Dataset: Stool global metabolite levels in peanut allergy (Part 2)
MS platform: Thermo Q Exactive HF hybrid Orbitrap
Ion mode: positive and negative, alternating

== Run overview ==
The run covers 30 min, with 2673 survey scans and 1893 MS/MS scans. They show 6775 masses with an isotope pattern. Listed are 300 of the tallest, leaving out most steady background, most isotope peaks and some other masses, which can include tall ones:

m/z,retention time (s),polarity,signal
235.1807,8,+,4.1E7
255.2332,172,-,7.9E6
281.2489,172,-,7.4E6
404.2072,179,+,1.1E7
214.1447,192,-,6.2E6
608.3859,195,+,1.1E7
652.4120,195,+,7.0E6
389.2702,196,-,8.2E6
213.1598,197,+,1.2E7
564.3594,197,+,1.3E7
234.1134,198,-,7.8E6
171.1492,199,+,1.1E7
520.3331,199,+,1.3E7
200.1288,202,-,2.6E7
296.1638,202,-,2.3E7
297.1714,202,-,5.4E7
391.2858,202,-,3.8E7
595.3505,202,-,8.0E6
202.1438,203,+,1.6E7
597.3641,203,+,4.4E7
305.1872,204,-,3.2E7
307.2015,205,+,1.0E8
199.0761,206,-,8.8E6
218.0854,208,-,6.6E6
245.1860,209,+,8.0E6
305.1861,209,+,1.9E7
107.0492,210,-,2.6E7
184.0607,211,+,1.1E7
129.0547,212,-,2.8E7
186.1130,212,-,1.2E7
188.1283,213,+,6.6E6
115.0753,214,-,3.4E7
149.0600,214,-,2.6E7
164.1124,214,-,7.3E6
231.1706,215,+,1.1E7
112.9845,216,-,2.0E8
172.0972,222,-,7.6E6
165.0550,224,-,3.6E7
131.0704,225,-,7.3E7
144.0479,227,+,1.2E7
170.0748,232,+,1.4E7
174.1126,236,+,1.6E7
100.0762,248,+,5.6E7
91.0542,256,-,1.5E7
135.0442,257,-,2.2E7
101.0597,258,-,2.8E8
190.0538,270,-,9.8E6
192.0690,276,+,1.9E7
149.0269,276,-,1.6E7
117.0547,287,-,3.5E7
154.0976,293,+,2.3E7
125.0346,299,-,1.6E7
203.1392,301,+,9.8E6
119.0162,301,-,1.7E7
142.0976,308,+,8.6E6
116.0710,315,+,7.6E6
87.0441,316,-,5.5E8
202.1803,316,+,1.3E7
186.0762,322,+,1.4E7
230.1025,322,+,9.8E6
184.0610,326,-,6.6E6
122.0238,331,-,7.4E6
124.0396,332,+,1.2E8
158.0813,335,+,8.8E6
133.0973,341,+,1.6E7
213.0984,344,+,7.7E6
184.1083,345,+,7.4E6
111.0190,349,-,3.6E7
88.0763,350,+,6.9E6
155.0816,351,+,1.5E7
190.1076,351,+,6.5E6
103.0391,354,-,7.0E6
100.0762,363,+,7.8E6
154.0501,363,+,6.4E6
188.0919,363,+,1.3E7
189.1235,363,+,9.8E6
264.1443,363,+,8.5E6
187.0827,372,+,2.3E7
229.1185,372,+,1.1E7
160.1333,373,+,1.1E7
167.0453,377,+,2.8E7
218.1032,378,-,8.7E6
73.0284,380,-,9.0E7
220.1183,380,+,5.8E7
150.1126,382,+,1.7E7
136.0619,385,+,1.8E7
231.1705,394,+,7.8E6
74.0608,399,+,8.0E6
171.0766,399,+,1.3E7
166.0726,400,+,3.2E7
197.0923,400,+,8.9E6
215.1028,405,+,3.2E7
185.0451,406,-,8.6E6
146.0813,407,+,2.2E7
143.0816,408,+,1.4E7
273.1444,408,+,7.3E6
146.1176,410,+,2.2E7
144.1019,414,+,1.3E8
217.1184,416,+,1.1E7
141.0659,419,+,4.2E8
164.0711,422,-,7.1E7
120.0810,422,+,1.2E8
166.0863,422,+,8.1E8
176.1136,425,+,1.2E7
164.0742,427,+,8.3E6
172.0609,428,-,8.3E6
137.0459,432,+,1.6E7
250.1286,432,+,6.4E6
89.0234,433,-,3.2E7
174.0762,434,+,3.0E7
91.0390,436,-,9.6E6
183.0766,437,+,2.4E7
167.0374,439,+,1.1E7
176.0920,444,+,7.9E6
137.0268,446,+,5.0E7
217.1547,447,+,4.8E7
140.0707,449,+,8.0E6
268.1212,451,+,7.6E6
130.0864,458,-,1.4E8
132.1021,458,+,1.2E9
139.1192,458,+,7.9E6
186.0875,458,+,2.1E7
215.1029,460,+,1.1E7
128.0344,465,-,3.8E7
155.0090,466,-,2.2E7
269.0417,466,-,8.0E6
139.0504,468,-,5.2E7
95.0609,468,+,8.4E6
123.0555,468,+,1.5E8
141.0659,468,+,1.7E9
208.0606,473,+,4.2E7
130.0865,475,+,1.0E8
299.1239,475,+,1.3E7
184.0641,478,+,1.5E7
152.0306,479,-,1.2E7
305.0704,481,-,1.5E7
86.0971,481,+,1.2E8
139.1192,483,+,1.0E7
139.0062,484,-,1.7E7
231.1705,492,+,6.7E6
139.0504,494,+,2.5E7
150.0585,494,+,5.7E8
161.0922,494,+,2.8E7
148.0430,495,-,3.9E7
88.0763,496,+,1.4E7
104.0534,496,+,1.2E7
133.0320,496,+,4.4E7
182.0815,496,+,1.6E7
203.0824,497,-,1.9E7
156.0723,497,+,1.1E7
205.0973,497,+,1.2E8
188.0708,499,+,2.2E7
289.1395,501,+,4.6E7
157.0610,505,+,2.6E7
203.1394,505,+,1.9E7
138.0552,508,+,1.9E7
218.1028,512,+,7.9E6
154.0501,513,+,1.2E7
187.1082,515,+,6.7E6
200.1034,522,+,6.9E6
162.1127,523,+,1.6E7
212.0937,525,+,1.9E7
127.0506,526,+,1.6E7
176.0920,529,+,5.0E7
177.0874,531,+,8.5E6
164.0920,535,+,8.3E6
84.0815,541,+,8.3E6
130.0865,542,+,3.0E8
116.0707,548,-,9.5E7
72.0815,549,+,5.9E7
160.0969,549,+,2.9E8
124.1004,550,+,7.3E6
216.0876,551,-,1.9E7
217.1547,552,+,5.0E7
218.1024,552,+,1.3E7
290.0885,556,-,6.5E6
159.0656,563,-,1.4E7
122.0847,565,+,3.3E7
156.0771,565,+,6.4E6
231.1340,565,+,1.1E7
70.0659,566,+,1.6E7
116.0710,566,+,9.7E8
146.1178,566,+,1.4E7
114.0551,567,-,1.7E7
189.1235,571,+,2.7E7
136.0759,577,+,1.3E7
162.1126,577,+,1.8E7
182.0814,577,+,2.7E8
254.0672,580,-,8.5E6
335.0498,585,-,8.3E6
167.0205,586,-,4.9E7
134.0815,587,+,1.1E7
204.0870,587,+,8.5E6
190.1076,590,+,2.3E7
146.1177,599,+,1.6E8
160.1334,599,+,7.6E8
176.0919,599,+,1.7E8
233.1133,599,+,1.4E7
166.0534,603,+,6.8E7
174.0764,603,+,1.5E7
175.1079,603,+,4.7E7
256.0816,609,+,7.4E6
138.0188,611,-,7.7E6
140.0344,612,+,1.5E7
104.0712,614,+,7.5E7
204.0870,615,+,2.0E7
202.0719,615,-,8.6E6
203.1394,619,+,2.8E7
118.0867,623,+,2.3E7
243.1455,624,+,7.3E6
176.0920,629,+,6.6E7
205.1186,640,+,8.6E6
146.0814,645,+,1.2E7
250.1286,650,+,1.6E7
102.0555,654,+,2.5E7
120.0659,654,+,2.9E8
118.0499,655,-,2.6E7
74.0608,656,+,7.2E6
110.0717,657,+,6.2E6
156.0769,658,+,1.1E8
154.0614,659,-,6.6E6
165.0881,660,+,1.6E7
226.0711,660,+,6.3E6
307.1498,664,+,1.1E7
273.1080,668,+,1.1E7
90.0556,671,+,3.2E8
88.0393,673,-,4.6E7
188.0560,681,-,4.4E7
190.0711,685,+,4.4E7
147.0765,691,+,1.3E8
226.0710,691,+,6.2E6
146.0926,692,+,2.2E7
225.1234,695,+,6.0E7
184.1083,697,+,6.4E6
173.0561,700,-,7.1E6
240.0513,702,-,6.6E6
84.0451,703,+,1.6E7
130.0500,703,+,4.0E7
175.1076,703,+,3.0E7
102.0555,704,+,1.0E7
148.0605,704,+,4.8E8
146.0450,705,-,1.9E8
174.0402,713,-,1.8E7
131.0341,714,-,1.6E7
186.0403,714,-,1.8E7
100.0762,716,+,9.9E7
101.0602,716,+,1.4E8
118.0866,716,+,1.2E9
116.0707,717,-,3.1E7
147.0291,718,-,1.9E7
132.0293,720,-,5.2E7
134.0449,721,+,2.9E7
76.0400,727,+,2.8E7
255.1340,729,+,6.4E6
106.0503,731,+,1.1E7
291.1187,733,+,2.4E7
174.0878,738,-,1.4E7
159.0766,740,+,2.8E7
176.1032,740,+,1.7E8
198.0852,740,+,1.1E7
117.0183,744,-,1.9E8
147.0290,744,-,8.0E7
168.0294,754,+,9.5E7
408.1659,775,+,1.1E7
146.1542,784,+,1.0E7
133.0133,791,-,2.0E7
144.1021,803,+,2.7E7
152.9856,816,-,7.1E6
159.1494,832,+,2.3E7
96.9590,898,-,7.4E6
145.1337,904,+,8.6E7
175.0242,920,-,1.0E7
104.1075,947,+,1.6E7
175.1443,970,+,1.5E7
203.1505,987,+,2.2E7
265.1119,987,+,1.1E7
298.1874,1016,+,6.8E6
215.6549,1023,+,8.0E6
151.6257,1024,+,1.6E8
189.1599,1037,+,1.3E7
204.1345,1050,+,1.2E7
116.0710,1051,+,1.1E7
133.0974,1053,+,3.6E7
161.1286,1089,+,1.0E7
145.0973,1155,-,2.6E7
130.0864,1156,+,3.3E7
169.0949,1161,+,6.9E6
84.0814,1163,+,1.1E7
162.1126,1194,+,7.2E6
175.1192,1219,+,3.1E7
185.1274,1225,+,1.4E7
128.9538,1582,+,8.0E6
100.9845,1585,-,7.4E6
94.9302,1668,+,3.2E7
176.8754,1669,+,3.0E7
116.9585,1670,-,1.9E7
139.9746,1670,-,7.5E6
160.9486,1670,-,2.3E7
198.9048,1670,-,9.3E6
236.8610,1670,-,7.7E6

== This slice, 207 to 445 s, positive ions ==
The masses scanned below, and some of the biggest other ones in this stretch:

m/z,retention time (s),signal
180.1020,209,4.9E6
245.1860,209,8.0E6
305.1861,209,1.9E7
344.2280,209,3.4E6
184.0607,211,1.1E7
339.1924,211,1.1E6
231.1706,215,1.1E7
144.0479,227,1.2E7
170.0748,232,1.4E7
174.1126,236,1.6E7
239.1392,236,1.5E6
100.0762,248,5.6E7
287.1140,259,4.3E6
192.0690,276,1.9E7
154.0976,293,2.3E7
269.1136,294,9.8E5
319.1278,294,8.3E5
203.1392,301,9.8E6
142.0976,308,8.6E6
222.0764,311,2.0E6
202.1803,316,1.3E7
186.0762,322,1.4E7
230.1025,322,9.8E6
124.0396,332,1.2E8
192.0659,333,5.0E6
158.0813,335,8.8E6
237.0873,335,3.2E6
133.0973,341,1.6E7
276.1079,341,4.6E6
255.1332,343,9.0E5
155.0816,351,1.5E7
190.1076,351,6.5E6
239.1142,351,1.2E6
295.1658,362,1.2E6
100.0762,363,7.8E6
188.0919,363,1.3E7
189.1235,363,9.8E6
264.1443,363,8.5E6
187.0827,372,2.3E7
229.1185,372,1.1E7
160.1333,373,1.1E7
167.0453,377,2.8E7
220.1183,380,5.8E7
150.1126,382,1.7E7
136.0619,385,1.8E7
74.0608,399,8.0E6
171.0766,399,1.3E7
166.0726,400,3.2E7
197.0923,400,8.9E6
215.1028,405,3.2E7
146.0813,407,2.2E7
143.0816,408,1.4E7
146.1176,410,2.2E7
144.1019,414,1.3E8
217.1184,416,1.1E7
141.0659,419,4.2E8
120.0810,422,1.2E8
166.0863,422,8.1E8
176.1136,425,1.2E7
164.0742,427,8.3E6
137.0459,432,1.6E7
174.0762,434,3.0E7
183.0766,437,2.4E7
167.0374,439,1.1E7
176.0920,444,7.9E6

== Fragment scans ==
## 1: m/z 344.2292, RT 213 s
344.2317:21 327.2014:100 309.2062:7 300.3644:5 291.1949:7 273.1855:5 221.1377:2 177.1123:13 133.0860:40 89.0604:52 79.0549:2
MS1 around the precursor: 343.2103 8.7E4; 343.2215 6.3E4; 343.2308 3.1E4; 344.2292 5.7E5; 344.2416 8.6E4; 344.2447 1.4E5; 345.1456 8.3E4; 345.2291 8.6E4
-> [M+NH4]+ of C14H30O8: heptaethylene glycol, OCCOCCOCCOCCOCCOCCOCCO. Likely class: Organooxygen compounds.
Structure candidates for C14H30O8 [M+NH4]+, most likely first: heptaethylene glycol, OCCOCCOCCOCCOCCOCCOCCO, p=91% | none of these, p=9%
Peak formulas, by exact mass: 89.0604 C4H9O2+ from *CCOCCO | 133.0860 C6H13O3+ from *CCOCCOCCO | 177.1123 C8H17O4+ from *CCOCCOCCOCCO | 327.2014 C14H31O8+ (NH3 lost) | 344.2317 C14H34NO8+ precursor

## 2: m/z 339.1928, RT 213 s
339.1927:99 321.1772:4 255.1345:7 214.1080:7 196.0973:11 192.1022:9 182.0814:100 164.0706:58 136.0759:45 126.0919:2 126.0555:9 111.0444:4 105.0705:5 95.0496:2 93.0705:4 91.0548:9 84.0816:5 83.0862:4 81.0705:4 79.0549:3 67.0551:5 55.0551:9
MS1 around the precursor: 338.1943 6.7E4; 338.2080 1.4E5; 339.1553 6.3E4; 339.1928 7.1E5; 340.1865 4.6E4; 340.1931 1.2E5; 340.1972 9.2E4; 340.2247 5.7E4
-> Ion formula probably C17H27N2O5+. This ion alone may not settle the call.
Peak formulas, by exact mass: 55.0551 C4H7+ | 67.0551 C5H7+ | 83.0862 C6H11+ | 84.0816 C5H10N+ | 91.0548 C7H7+ | 93.0705 C7H9+ | 105.0705 C8H9+ | 126.0555 C6H8NO2+ | 136.0759 C8H10NO+ | 164.0706 C9H10NO2+ (C8H17NO3 lost) | 182.0814 C9H12NO3+ (C8H15NO2 lost) | 192.1022 C11H14NO2+ (C6H13NO3 lost) | 196.0973 C10H14NO3+ (C7H13NO2 lost) | 214.1080 C10H16NO4+ (C7H11NO lost) | 255.1345 C12H19N2O4+ (C5H8O lost) | 339.1927 C17H27N2O5+ precursor

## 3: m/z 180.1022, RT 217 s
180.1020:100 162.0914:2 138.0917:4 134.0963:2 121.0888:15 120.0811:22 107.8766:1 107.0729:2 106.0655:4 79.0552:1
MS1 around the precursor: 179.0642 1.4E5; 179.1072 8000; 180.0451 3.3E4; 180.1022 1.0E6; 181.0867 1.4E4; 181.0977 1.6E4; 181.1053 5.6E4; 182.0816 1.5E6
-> C10H14NO2+; most likely C10H13NO2 as [M+H]+. No structure assigned. Likely class: Pyridines and derivatives.
Peak formulas, by exact mass: 106.0655 C7H8N+ (C3H6O2 lost) | 107.0729 C7H9N+• | 120.0811 C8H10N+ (C2H4O2 lost) | 121.0888 C8H11N+• | 134.0963 C9H12N+ (CH2O2 lost) | 138.0917 C8H12NO+ (C2H2O lost) | 162.0914 C10H12NO+ (H2O lost) | 180.1020 C10H14NO2+ precursor

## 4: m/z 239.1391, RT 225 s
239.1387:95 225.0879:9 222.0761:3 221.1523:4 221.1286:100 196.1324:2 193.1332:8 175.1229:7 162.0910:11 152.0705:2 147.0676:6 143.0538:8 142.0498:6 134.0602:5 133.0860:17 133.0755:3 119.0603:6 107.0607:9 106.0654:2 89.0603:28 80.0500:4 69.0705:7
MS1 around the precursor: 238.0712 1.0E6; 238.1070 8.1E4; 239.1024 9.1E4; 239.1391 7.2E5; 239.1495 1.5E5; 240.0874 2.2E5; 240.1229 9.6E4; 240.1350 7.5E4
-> Ion formula probably C12H19N2O3+.
Peak formulas, by exact mass: 69.0705 C5H9+ (C7H10N2O3 lost) | 80.0500 C5H6N+ (C7H13NO3 lost) | 107.0607 C6H7N2+ (C6H12O3 lost) | 119.0603 C7H7N2+ (C5H12O3 lost) | 134.0602 C8H8NO+ (C4H11NO2 lost) | 142.0498 C6H8NO3+ (C6H11N lost) | 162.0910 C10H12NO+ (C2H7NO2 lost) | 175.1229 C11H15N2+ (CH2O2 + H2O lost) | 193.1332 C11H17N2O+ (CH2O2 lost) | 221.1286 C12H17N2O2+ (H2O lost) | 239.1387 C12H19N2O3+ precursor

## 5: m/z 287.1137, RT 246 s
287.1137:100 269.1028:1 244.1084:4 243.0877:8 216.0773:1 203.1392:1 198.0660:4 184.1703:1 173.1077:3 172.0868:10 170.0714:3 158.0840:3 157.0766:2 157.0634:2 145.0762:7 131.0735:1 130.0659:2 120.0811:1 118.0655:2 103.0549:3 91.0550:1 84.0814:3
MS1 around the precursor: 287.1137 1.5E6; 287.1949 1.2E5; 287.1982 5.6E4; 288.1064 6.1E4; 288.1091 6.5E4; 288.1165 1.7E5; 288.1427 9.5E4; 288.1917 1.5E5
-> Likely 10-(2-hydroxyethyl)-7,8-dimethylbenzo[g]pteridine-2,4-dione, Cc1cc2nc3c(=O)[nH]c(=O)nc-3n(CCO)c2cc1C (C14H14N4O3, [M+H]+). Likely class: Pteridines and derivatives.
Structure candidates for C14H14N4O3 [M+H]+, most likely first: 10-(2-hydroxyethyl)-7,8-dimethylbenzo[g]pteridine-2,4-dione, Cc1cc2nc3c(=O)[nH]c(=O)nc-3n(CCO)c2cc1C, p=71% | 10-(methoxymethyl)-7,8-dimethylbenzo[g]pteridine-2,4-dione, COCn1c2nc(=O)[nH]c(=O)c-2nc2cc(C)c(C)cc21, p=3% | none of these, p=26%
Peak formulas, by exact mass: 84.0814 C5H10N+ | 91.0550 C7H7+ (C7H8N4O3 lost) | 103.0549 C8H7+ (C6H8N4O3 lost) | 118.0655 C8H8N+ (C6H7N3O3 lost) | 120.0811 C8H10N+ (C6H5N3O3 lost) | 130.0659 C9H8N+ (C5H7N3O3 lost) | 131.0735 C9H9N+• | 145.0762 C9H9N2+ (C5H6N2O3 lost) | 157.0634 C9H7N3+• | 157.0766 C10H9N2+ (C4H6N2O3 lost) | 158.0840 C10H10N2+• | 170.0714 C10H8N3+ (C4H7NO3 lost) | 172.0868 C10H10N3+ (C4H5NO3 lost) | 173.1077 C11H13N2+ (C3H2N2O3 lost) | 198.0660 C11H8N3O+ (C3H7NO2 lost) | 216.0773 C11H10N3O2+ (C3H5NO lost) | 243.0877 C12H11N4O2+ (C2H4O lost) | 244.1084 C13H14N3O2+ (HNCO lost) | 269.1028 C14H13N4O2+ (H2O lost) | 287.1137 C14H15N4O3+ precursor

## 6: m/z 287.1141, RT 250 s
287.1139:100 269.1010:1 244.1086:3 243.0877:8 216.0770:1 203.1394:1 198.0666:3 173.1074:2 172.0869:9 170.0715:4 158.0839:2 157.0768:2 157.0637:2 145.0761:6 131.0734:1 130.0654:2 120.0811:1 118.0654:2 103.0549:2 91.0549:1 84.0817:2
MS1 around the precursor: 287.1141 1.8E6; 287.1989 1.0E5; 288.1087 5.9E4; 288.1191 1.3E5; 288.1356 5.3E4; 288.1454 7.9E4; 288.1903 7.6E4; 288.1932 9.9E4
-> Likely 10-(2-hydroxyethyl)-7,8-dimethylbenzo[g]pteridine-2,4-dione, Cc1cc2nc3c(=O)[nH]c(=O)nc-3n(CCO)c2cc1C (C14H14N4O3, [M+H]+). Likely class: Pteridines and derivatives.
Structure candidates for C14H14N4O3 [M+H]+, most likely first: 10-(2-hydroxyethyl)-7,8-dimethylbenzo[g]pteridine-2,4-dione, Cc1cc2nc3c(=O)[nH]c(=O)nc-3n(CCO)c2cc1C, p=71% | 10-(methoxymethyl)-7,8-dimethylbenzo[g]pteridine-2,4-dione, COCn1c2nc(=O)[nH]c(=O)c-2nc2cc(C)c(C)cc21, p=3% | none of these, p=26%
Peak formulas, by exact mass: 84.0817 C5H10N+ | 91.0549 C7H7+ (C7H8N4O3 lost) | 103.0549 C8H7+ (C6H8N4O3 lost) | 118.0654 C8H8N+ (C6H7N3O3 lost) | 120.0811 C8H10N+ (C6H5N3O3 lost) | 130.0654 C9H8N+ (C5H7N3O3 lost) | 145.0761 C9H9N2+ (C5H6N2O3 lost) | 157.0637 C9H7N3+• | 157.0768 C10H9N2+ (C4H6N2O3 lost) | 158.0839 C10H10N2+• | 170.0715 C10H8N3+ (C4H7NO3 lost) | 172.0869 C10H10N3+ (C4H5NO3 lost) | 173.1074 C11H13N2+ (C3H2N2O3 lost) | 198.0666 C11H8N3O+ (C3H7NO2 lost) | 216.0770 C11H10N3O2+ (C3H5NO lost) | 243.0877 C12H11N4O2+ (C2H4O lost) | 244.1086 C13H14N3O2+ (HNCO lost) | 287.1139 C14H15N4O3+ precursor

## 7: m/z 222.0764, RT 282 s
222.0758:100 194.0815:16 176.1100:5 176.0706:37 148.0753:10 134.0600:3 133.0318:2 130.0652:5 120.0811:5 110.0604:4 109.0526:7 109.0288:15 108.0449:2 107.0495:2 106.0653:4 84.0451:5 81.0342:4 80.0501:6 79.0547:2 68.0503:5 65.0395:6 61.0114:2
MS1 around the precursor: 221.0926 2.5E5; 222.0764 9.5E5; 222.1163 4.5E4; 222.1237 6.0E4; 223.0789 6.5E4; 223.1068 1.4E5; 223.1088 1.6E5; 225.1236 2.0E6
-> Ion formula probably C11H12NO4+. This spectrum alone may not be enough to confirm it.
Structure candidates for C11H11NO4 [M+H]+, most likely first: 1-(4-hydroxyphenyl)-5-oxopyrrolidine-2-carboxylic acid, O=C(O)C1CCC(=O)N1c1ccc(O)cc1, p=27% | none of these, p=73%
Peak formulas, by exact mass: 65.0395 C5H5+ (C6H7NO4 lost) | 68.0503 C4H6N+ (C7H6O4 lost) | 79.0547 C6H7+ (C5H5NO4 lost) | 80.0501 C5H6N+ (C6H6O4 lost) | 81.0342 C5H5O+ (C6H7NO3 lost) | 84.0451 C4H6NO+ (C7H6O3 lost) | 106.0653 C7H8N+ (C4H4O4 lost) | 107.0495 C7H7O+ (C4H5NO3 lost) | 108.0449 C6H6NO+ (C5H6O3 lost) | 109.0288 C6H5O2+ (C5H7NO2 lost) | 109.0526 C6H7NO+• | 110.0604 C6H8NO+ (C5H4O3 lost) | 120.0811 C8H10N+ (C3H2O4 lost) | 130.0652 C9H8N+ (C2H4O4 lost) | 134.0600 C8H8NO+ (C3H4O3 lost) | 148.0753 C9H10NO+ (C2H2O3 lost) | 176.0706 C10H10NO2+ (CH2O2 lost) | 194.0815 C10H12NO3+ (CO lost) | 222.0758 C11H12NO4+ precursor

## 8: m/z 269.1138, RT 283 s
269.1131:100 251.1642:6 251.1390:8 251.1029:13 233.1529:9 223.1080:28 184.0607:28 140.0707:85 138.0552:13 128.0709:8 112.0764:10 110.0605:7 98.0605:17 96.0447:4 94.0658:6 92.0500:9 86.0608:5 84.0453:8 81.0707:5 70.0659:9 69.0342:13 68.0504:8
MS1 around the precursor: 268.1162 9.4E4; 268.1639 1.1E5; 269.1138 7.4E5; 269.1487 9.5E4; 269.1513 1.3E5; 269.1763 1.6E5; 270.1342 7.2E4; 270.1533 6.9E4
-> Ion formula probably C12H17N2O5+. This spectrum alone may not be enough to confirm it.
Structure candidates for C12H16N2O5 [M+H]+, most likely first: NC(CCCCn1cc(C(=O)O)ccc1=O)C(=O)O, p=16% | none of these, p=84%
Peak formulas, by exact mass: 68.0504 C4H6N+ | 69.0342 C4H5O+ | 70.0659 C4H8N+ (C8H9NO5 lost) | 81.0707 C6H9+ (C6H8N2O5 lost) | 84.0453 C4H6NO+ (C8H11NO4 lost) | 86.0608 C4H8NO+ (C8H9NO4 lost) | 92.0500 C6H6N+ (C6H11NO5 lost) | 94.0658 C6H8N+ (C6H9NO5 lost) | 96.0447 C5H6NO+ (C7H11NO4 lost) | 98.0605 C5H8NO+ (C7H9NO4 lost) | 110.0605 C6H8NO+ (C6H9NO4 lost) | 112.0764 C6H10NO+ (C6H7NO4 lost) | 128.0709 C6H10NO2+ (C6H7NO3 lost) | 138.0552 C7H8NO2+ (C5H9NO3 lost) | 140.0707 C7H10NO2+ (C5H7NO3 lost) | 184.0607 C8H10NO4+ (C4H7NO lost) | 223.1080 C11H15N2O3+ (CH2O2 lost) | 251.1029 C12H15N2O4+ (H2O lost) | 269.1131 C12H17N2O5+ precursor

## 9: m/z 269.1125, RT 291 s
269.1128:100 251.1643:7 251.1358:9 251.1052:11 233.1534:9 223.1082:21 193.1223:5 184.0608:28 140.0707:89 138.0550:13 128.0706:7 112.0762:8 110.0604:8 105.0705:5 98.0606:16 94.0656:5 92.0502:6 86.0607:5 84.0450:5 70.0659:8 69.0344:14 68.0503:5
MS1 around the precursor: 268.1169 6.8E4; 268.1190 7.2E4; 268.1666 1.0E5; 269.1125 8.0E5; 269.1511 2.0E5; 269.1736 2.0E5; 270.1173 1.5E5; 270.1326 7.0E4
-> Losses from the precursor: CH2O2 to 223.1082, C5H7NO3 to 140.0707. Ranked ion formulas (unconfirmed): C12H17N2O5+, score 0.89. If right, neutral C12H16N2O5, [M+H]+. Assuming C12H17N2O5+: fragments: 223.1082 C11H15N2O3+, 184.0608 C8H10NO4+, 140.0707 C7H10NO2+, 138.0550 C7H8NO2+, 128.0706 C6H10NO2+, 112.0762 C6H10NO+, 110.0604 C6H8NO+, 105.0705 C8H9+, 98.0606 C5H8NO+, 94.0656 C6H8N+, 92.0502 C6H6N+, 86.0607 C4H8NO+, 84.0450 C4H6NO+, 70.0659 C4H8N+, 69.0344 C4H5O+, 68.0503 C4H6N+.

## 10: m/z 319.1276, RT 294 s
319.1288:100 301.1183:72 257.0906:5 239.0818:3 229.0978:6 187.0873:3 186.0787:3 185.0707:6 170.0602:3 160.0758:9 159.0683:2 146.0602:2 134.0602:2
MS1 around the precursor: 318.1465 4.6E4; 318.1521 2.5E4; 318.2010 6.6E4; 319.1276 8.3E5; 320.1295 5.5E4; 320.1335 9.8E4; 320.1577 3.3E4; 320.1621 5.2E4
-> C16H19N2O5+; most likely C16H18N2O5 as [M+H]+. No structure assigned.
Peak formulas, by exact mass: 160.0758 C10H10NO+ (C6H9NO4 lost) | 170.0602 C11H8NO+ (C5H11NO4 lost) | 185.0707 C11H9N2O+ (C5H10O4 lost) | 229.0978 C13H13N2O2+ (C3H6O3 lost) | 301.1183 C16H17N2O4+ (H2O lost) | 319.1288 C16H19N2O5+ precursor

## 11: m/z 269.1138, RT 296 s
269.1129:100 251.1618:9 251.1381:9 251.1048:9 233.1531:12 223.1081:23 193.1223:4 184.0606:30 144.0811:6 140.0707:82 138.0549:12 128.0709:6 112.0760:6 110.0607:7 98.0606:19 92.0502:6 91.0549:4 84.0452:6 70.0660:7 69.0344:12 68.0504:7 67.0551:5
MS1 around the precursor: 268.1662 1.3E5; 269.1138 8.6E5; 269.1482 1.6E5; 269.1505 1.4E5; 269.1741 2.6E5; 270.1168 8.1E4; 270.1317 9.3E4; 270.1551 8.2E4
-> Ion formula probably C12H17N2O5+. This spectrum alone may not be enough to confirm it.
Structure candidates for C12H16N2O5 [M+H]+, most likely first: NC(CCCCn1cc(C(=O)O)ccc1=O)C(=O)O, p=16% | none of these, p=84%
Peak formulas, by exact mass: 67.0551 C5H7+ | 68.0504 C4H6N+ | 69.0344 C4H5O+ | 70.0660 C4H8N+ (C8H9NO5 lost) | 84.0452 C4H6NO+ (C8H11NO4 lost) | 91.0549 C7H7+ (C5H10N2O5 lost) | 92.0502 C6H6N+ (C6H11NO5 lost) | 98.0606 C5H8NO+ (C7H9NO4 lost) | 110.0607 C6H8NO+ (C6H9NO4 lost) | 112.0760 C6H10NO+ (C6H7NO4 lost) | 128.0709 C6H10NO2+ (C6H7NO3 lost) | 138.0549 C7H8NO2+ (C5H9NO3 lost) | 140.0707 C7H10NO2+ (C5H7NO3 lost) | 144.0811 C10H10N+ (C2H7NO5 lost) | 184.0606 C8H10NO4+ (C4H7NO lost) | 223.1081 C11H15N2O3+ (CH2O2 lost) | 269.1129 C12H17N2O5+ precursor

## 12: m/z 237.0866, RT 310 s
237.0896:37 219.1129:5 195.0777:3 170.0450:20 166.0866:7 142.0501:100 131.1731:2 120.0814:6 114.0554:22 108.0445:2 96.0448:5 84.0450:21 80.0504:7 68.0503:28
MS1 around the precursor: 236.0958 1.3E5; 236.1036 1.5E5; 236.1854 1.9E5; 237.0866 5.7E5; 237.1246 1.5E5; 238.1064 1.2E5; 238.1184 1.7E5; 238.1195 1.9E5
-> Ion formula probably C11H13N2O4+.
Structure candidates for C11H12N2O4 [M+H]+, most likely first: O=C(CN1C(=O)CCC1C(=O)O)c1ccc[nH]1 (in silico), p=16% | none of these, p=84%
Peak formulas, by exact mass: 68.0503 C4H6N+ (C7H7NO4 lost) | 80.0504 C5H6N+ (C6H7NO4 lost) | 84.0450 C4H6NO+ (C7H7NO3 lost) | 96.0448 C5H6NO+ (C6H7NO3 lost) | 114.0554 C5H8NO2+ (C6H5NO2 lost) | 120.0814 C8H10N+ (C3H3NO4 lost) | 142.0501 C6H8NO3+ (C5H5NO lost) | 166.0866 C9H12NO2+ (C2HNO2 lost) | 170.0450 C7H8NO4+ (C4H5N lost) | 237.0896 C11H13N2O4+ precursor

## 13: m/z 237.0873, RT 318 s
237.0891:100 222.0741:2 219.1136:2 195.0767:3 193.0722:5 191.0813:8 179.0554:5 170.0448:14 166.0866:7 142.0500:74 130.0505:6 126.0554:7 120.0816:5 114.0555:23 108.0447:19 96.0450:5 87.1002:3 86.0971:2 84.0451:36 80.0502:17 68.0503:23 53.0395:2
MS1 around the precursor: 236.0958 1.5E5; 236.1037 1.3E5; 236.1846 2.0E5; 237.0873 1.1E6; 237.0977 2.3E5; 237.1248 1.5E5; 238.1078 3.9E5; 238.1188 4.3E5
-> Ion formula probably C11H13N2O4+.
Structure candidates for C11H12N2O4 [M+H]+, most likely first: O=C(CN1C(=O)CCC1C(=O)O)c1ccc[nH]1 (in silico), p=16% | none of these, p=84%
Peak formulas, by exact mass: 68.0503 C4H6N+ (C7H7NO4 lost) | 80.0502 C5H6N+ (C6H7NO4 lost) | 84.0451 C4H6NO+ (C7H7NO3 lost) | 96.0450 C5H6NO+ (C6H7NO3 lost) | 108.0447 C6H6NO+ (C5H7NO3 lost) | 114.0555 C5H8NO2+ (C6H5NO2 lost) | 120.0816 C8H10N+ (C3H3NO4 lost) | 126.0554 C6H8NO2+ (C5H5NO2 lost) | 130.0505 C5H8NO3+ (C6H5NO lost) | 142.0500 C6H8NO3+ (C5H5NO lost) | 166.0866 C9H12NO2+ (C2HNO2 lost) | 170.0448 C7H8NO4+ (C4H5N lost) | 191.0813 C10H11N2O2+ (CH2O2 lost) | 237.0891 C11H13N2O4+ precursor

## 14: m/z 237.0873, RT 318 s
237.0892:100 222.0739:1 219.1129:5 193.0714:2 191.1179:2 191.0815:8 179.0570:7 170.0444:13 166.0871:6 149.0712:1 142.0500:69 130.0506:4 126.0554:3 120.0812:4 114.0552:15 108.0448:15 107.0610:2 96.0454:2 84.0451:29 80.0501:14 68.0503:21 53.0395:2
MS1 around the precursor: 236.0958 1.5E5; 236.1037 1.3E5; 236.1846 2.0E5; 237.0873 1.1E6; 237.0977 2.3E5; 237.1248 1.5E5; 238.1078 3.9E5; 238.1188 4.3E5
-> Ion formula probably C11H13N2O4+.
Structure candidates for C11H12N2O4 [M+H]+, most likely first: O=C(CN1C(=O)CCC1C(=O)O)c1ccc[nH]1 (in silico), p=16% | none of these, p=84%
Peak formulas, by exact mass: 68.0503 C4H6N+ (C7H7NO4 lost) | 80.0501 C5H6N+ (C6H7NO4 lost) | 84.0451 C4H6NO+ (C7H7NO3 lost) | 108.0448 C6H6NO+ (C5H7NO3 lost) | 114.0552 C5H8NO2+ (C6H5NO2 lost) | 120.0812 C8H10N+ (C3H3NO4 lost) | 130.0506 C5H8NO3+ (C6H5NO lost) | 142.0500 C6H8NO3+ (C5H5NO lost) | 166.0871 C9H12NO2+ (C2HNO2 lost) | 170.0444 C7H8NO4+ (C4H5N lost) | 179.0570 C9H9NO3+• | 191.0815 C10H11N2O2+ (CH2O2 lost) | 237.0892 C11H13N2O4+ precursor

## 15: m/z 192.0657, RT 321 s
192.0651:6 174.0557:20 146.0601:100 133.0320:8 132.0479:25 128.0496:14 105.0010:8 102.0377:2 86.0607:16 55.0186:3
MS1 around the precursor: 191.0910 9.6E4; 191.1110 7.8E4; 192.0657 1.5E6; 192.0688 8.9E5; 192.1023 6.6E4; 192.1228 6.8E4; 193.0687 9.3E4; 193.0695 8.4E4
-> Tentative: (2-oxo-2,3-dihydro-1H-indol-3-yl)acetic acid (C10H9NO3, [M+H]+), O=C(O)CC1C(=O)Nc2ccccc21, or a close isomer. Alternative with the same formula: O=C(O)Cc1c(O)[nH]c2ccccc12. (Organoheterocyclic compounds / Indoles and derivatives).
Peak formulas, by exact mass: 128.0496 C9H6N+ (CH2O2 + H2O lost) | 146.0601 C9H8NO+ (CH2O2 lost) | 174.0557 C10H8NO2+ (H2O lost) | 192.0651 C10H10NO3+ precursor

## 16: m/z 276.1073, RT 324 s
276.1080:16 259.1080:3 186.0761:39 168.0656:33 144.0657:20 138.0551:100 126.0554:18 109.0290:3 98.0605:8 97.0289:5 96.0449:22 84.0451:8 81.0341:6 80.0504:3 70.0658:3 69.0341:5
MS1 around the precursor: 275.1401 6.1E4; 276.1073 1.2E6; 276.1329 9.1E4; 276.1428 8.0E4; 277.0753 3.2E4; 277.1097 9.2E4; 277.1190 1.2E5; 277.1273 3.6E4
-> [M+H-H2O]+ of C11H19NO8; probably N-Acetylmuramic Acid, CC(=O)NC1C(O)OC(CO)C(O)C1OC(C)C(=O)O or a near isomer. Likely class: Organooxygen compounds.
Structure candidates, most likely first: N-Acetylmuramic Acid, CC(=O)NC1C(O)OC(CO)C(O)C1OC(C)C(=O)O as [M+H-H2O]+, p=38% | CC(O)=NC1C2OCC(O2)C(O)C1OC(C)C(=O)O as [M+H]+, p=13% | none of these, p=49%
Peak formulas, by exact mass: 69.0341 C4H5O+ | 81.0341 C5H5O+ (C6H13NO6 lost) | 84.0451 C4H6NO+ (C7H12O6 lost) | 96.0449 C5H6NO+ (C6H12O6 lost) | 97.0289 C5H5O2+ (C6H13NO5 lost) | 98.0605 C5H8NO+ (C6H10O6 lost) | 126.0554 C6H8NO2+ (C5H10O5 lost) | 138.0551 C7H8NO2+ (C4H10O5 lost) | 144.0657 C6H10NO3+ (C5H8O4 lost) | 168.0656 C8H10NO3+ (C3H8O4 lost) | 186.0761 C8H12NO4+ (C3H6O3 lost) | 276.1080 C11H18NO7+ precursor

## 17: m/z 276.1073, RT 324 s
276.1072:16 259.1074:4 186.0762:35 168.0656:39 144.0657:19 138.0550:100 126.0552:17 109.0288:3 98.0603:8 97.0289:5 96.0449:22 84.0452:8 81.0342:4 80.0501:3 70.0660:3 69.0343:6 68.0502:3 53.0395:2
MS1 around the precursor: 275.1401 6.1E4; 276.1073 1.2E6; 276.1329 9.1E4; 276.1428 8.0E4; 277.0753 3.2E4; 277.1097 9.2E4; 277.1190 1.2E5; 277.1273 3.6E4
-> [M+H-H2O]+ of C11H19NO8; probably N-Acetylmuramic Acid, CC(=O)NC1C(O)OC(CO)C(O)C1OC(C)C(=O)O or a near isomer. Likely class: Organooxygen compounds.
Structure candidates, most likely first: N-Acetylmuramic Acid, CC(=O)NC1C(O)OC(CO)C(O)C1OC(C)C(=O)O as [M+H-H2O]+, p=38% | CC(O)=NC1C2OCC(O2)C(O)C1OC(C)C(=O)O as [M+H]+, p=13% | none of these, p=49%
Peak formulas, by exact mass: 69.0343 C4H5O+ | 84.0452 C4H6NO+ (C7H12O6 lost) | 96.0449 C5H6NO+ (C6H12O6 lost) | 97.0289 C5H5O2+ (C6H13NO5 lost) | 98.0603 C5H8NO+ (C6H10O6 lost) | 126.0552 C6H8NO2+ (C5H10O5 lost) | 138.0550 C7H8NO2+ (C4H10O5 lost) | 144.0657 C6H10NO3+ (C5H8O4 lost) | 168.0656 C8H10NO3+ (C3H8O4 lost) | 186.0762 C8H12NO4+ (C3H6O3 lost) | 276.1072 C11H18NO7+ precursor

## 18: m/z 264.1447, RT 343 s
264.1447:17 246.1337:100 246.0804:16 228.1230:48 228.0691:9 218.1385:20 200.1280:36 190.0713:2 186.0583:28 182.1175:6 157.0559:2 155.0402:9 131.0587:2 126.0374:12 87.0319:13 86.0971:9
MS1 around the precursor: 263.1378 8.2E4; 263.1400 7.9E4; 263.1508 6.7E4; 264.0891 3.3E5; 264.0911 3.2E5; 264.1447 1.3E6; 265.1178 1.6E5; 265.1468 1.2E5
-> C11H22NO6+; most likely C11H21NO6 as [M+H]+. No structure assigned. Likely class: Carboxylic acids and derivatives.
Structure candidates for C11H21NO6 [M+H]+, most likely first: CC(C)CC(NC(C=O)C(O)C(O)CO)C(=O)O (in silico), p=7% | CC(C)CC(NCC(=O)C(O)C(O)CO)C(=O)O, p=4% | none of these, p=89%
Peak formulas, by exact mass: 86.0971 C5H12N+ (C6H10O6 lost) | 182.1175 C10H16NO2+ | 200.1280 C10H18NO3+ (CH2O2 + H2O lost) | 218.1385 C10H20NO4+ (CH2O2 lost) | 228.1230 C11H18NO4+ (2 H2O lost) | 246.1337 C11H20NO5+ (H2O lost) | 264.1447 C11H22NO6+ precursor

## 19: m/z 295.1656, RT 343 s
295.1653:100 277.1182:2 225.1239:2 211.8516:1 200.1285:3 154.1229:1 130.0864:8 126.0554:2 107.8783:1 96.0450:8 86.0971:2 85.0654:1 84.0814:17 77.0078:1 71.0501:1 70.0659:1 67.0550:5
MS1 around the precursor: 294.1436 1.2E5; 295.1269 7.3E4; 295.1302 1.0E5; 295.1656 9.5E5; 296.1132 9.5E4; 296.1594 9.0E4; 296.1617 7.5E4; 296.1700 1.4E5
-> The ion is C15H23N2O4+. Likely class: Carboxylic acids and derivatives.
Peak formulas, by exact mass: 67.0550 C5H7+ | 84.0814 C5H10N+ | 86.0971 C5H12N+ | 96.0450 C5H6NO+ (C10H17NO3 lost) | 126.0554 C6H8NO2+ (C9H15NO2 lost) | 130.0864 C6H12NO2+ (C9H11NO2 lost) | 154.1229 C9H16NO+ (C6H7NO3 lost) | 200.1285 C10H18NO3+ (C5H5NO lost) | 225.1239 C11H17N2O3+ (C4H6O lost) | 295.1653 C15H23N2O4+ precursor

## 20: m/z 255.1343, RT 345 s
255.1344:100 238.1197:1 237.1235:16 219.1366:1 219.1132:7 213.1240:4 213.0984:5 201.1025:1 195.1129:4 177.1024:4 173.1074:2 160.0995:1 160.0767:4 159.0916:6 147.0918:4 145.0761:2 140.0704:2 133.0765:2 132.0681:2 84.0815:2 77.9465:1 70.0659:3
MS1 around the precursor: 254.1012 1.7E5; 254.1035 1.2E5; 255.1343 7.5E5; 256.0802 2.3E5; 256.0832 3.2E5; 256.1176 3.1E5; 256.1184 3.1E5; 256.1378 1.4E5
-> Ion formula probably C12H19N2O4+.
Peak formulas, by exact mass: 70.0659 C4H8N+ (C8H11NO4 lost) | 84.0815 C5H10N+ (C7H9NO4 lost) | 133.0765 C8H9N2+ (C4H10O4 lost) | 140.0704 C7H10NO2+ (C5H9NO2 lost) | 145.0761 C9H9N2+ | 147.0918 C9H11N2+ (C3H8O4 lost) | 159.0916 C10H11N2+ | 160.0767 C10H10NO+ | 173.1074 C11H13N2+ | 177.1024 C10H13N2O+ (C2H6O3 lost) | 195.1129 C10H15N2O2+ (C2H4O2 lost) | 201.1025 C12H13N2O+ (3 H2O lost) | 213.1240 C10H17N2O3+ (C2H2O lost) | 219.1132 C12H15N2O2+ (2 H2O lost) | 237.1235 C12H17N2O3+ (H2O lost) | 255.1344 C12H19N2O4+ precursor

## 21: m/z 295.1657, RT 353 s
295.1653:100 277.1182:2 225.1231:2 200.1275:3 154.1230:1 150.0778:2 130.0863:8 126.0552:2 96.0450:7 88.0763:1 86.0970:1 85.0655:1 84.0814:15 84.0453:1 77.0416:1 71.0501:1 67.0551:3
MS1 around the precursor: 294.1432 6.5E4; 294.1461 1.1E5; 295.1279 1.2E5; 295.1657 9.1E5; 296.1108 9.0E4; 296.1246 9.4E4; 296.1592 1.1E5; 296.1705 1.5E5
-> The ion is C15H23N2O4+. Likely class: Carboxylic acids and derivatives.
Peak formulas, by exact mass: 67.0551 C5H7+ | 71.0501 C4H7O+ | 84.0453 C4H6NO+ | 84.0814 C5H10N+ | 85.0655 C5H9O+ | 86.0970 C5H12N+ | 88.0763 C4H10NO+ | 96.0450 C5H6NO+ (C10H17NO3 lost) | 126.0552 C6H8NO2+ (C9H15NO2 lost) | 130.0863 C6H12NO2+ (C9H11NO2 lost) | 154.1230 C9H16NO+ (C6H7NO3 lost) | 200.1275 C10H18NO3+ (C5H5NO lost) | 225.1231 C11H17N2O3+ (C4H6O lost) | 295.1653 C15H23N2O4+ precursor

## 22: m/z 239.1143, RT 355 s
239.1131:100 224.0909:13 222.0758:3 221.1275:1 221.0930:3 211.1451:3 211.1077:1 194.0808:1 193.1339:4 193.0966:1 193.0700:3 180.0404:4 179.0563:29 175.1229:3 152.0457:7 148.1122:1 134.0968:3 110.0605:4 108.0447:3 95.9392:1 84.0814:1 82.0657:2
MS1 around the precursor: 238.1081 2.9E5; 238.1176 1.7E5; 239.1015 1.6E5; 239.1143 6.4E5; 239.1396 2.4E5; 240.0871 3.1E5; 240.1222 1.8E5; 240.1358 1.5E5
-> Ion formula probably C10H15N4O3+. This spectrum alone may not be enough to confirm it.
Peak formulas, by exact mass: 82.0657 C5H8N+ (C5H7N3O3 lost) | 84.0814 C5H10N+ (C5H5N3O3 lost) | 108.0447 C6H6NO+ (C4H9N3O2 lost) | 110.0605 C6H8NO+ (C4H7N3O2 lost) | 134.0968 C9H12N+ (CH3N3O3 lost) | 152.0457 C6H6N3O2+ (C4H9NO lost) | 179.0563 C7H7N4O2+ (C3H8O lost) | 180.0404 C7H6N3O3+ (C3H9N lost) | 224.0909 C9H12N4O3+• | 239.1131 C10H15N4O3+ precursor

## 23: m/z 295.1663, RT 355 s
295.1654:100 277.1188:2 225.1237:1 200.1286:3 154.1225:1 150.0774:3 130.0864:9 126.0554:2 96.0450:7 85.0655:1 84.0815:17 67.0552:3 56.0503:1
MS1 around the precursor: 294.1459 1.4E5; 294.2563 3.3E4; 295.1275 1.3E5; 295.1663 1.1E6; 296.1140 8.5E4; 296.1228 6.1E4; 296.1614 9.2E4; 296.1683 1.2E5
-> The ion is C15H23N2O4+. Likely class: Carboxylic acids and derivatives.
Peak formulas, by exact mass: 56.0503 C3H6N+ | 67.0552 C5H7+ | 84.0815 C5H10N+ | 85.0655 C5H9O+ | 96.0450 C5H6NO+ (C10H17NO3 lost) | 126.0554 C6H8NO2+ (C9H15NO2 lost) | 130.0864 C6H12NO2+ (C9H11NO2 lost) | 150.0774 C5H12NO4+ (C10H11N lost) | 200.1286 C10H18NO3+ (C5H5NO lost) | 225.1237 C11H17N2O3+ (C4H6O lost) | 295.1654 C15H23N2O4+ precursor

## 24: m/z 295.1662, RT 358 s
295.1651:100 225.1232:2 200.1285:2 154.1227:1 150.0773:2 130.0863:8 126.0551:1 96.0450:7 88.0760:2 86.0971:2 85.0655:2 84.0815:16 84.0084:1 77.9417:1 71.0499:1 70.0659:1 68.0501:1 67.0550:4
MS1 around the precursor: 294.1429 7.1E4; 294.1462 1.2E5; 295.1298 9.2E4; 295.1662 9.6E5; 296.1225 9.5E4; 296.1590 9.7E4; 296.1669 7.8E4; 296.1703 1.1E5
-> The ion is C15H23N2O4+. Likely class: Carboxylic acids and derivatives.
Peak formulas, by exact mass: 67.0550 C5H7+ | 71.0499 C4H7O+ | 84.0815 C5H10N+ | 85.0655 C5H9O+ | 86.0971 C5H12N+ | 88.0760 C4H10NO+ | 96.0450 C5H6NO+ (C10H17NO3 lost) | 126.0551 C6H8NO2+ (C9H15NO2 lost) | 130.0863 C6H12NO2+ (C9H11NO2 lost) | 150.0773 C5H12NO4+ (C10H11N lost) | 154.1227 C9H16NO+ (C6H7NO3 lost) | 200.1285 C10H18NO3+ (C5H5NO lost) | 225.1232 C11H17N2O3+ (C4H6O lost) | 295.1651 C15H23N2O4+ precursor

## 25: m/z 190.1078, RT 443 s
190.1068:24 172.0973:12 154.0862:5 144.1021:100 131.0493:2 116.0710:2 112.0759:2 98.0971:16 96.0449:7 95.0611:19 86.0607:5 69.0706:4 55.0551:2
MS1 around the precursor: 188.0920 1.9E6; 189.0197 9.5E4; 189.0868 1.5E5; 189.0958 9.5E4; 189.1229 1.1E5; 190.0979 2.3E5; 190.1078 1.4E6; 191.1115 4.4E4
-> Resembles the [M+H]+ spectrum of a known compound (CCC(NC(C(=O)O)C(C)O)C(=O)O, m/z 206.1023); the precursor differs by -O. Formula C8H15NO4, [M+H]+. The scaffold is a hypothesis.
Peak formulas, by exact mass: 86.0607 C4H8NO+ (C4H8O3 lost) | 98.0971 C6H12N+ (C2H4O4 lost) | 116.0710 C5H10NO2+ (C3H6O2 lost) | 144.1021 C7H14NO2+ (CH2O2 lost) | 154.0862 C8H12NO2+ (2 H2O lost) | 172.0973 C8H14NO3+ (H2O lost) | 190.1068 C8H16NO4+ precursor

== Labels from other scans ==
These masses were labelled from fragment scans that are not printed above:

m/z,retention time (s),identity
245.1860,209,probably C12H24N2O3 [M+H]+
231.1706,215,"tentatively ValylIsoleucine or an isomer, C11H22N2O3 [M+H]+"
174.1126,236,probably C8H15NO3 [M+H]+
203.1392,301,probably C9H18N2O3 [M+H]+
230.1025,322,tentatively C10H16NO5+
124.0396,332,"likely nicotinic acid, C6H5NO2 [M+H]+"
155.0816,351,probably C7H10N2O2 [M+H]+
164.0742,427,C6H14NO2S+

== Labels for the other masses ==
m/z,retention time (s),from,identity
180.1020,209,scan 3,probably C10H13NO2 [M+H]+
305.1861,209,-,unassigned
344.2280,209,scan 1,"heptaethylene glycol, C14H30O8 [M+NH4]+, usually a lab contaminant"
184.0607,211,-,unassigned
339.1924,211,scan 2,tentatively C17H27N2O5+
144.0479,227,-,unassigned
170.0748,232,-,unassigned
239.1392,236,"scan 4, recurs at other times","tentatively C12H19N2O3+ (perhaps background, or a peak's tail)"
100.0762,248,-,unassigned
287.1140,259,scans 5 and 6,"likely 10-(2-hydroxyethyl)-7,8-dimethylbenzo[g]pteridine-2,4-dione, C14H14N4O3 [M+H]+"
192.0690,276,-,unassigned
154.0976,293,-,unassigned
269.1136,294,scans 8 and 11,tentatively C12H17N2O5+
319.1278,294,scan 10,probably C16H18N2O5 [M+H]+
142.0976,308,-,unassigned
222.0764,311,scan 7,tentatively C11H12NO4+
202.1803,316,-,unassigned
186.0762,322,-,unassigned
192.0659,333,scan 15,"tentatively (2-oxo-2,3-dihydro-1H-indol-3-yl)acetic acid or an isomer, C10H9NO3 [M+H]+"
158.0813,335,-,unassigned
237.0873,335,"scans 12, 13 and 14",tentatively C11H13N2O4+
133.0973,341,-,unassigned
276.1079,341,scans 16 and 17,"likely N-Acetylmuramic Acid or an isomer, C11H19NO8 [M+H-H2O]+"
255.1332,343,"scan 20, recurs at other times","tentatively C12H19N2O4+ (perhaps background, or a peak's tail)"
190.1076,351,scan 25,probably C8H15NO4 [M+H]+
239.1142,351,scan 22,tentatively C10H15N4O3+
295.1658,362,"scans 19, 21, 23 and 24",C15H23N2O4+
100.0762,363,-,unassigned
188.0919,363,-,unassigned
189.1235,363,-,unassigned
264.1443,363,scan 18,probably C11H21NO6 [M+H]+
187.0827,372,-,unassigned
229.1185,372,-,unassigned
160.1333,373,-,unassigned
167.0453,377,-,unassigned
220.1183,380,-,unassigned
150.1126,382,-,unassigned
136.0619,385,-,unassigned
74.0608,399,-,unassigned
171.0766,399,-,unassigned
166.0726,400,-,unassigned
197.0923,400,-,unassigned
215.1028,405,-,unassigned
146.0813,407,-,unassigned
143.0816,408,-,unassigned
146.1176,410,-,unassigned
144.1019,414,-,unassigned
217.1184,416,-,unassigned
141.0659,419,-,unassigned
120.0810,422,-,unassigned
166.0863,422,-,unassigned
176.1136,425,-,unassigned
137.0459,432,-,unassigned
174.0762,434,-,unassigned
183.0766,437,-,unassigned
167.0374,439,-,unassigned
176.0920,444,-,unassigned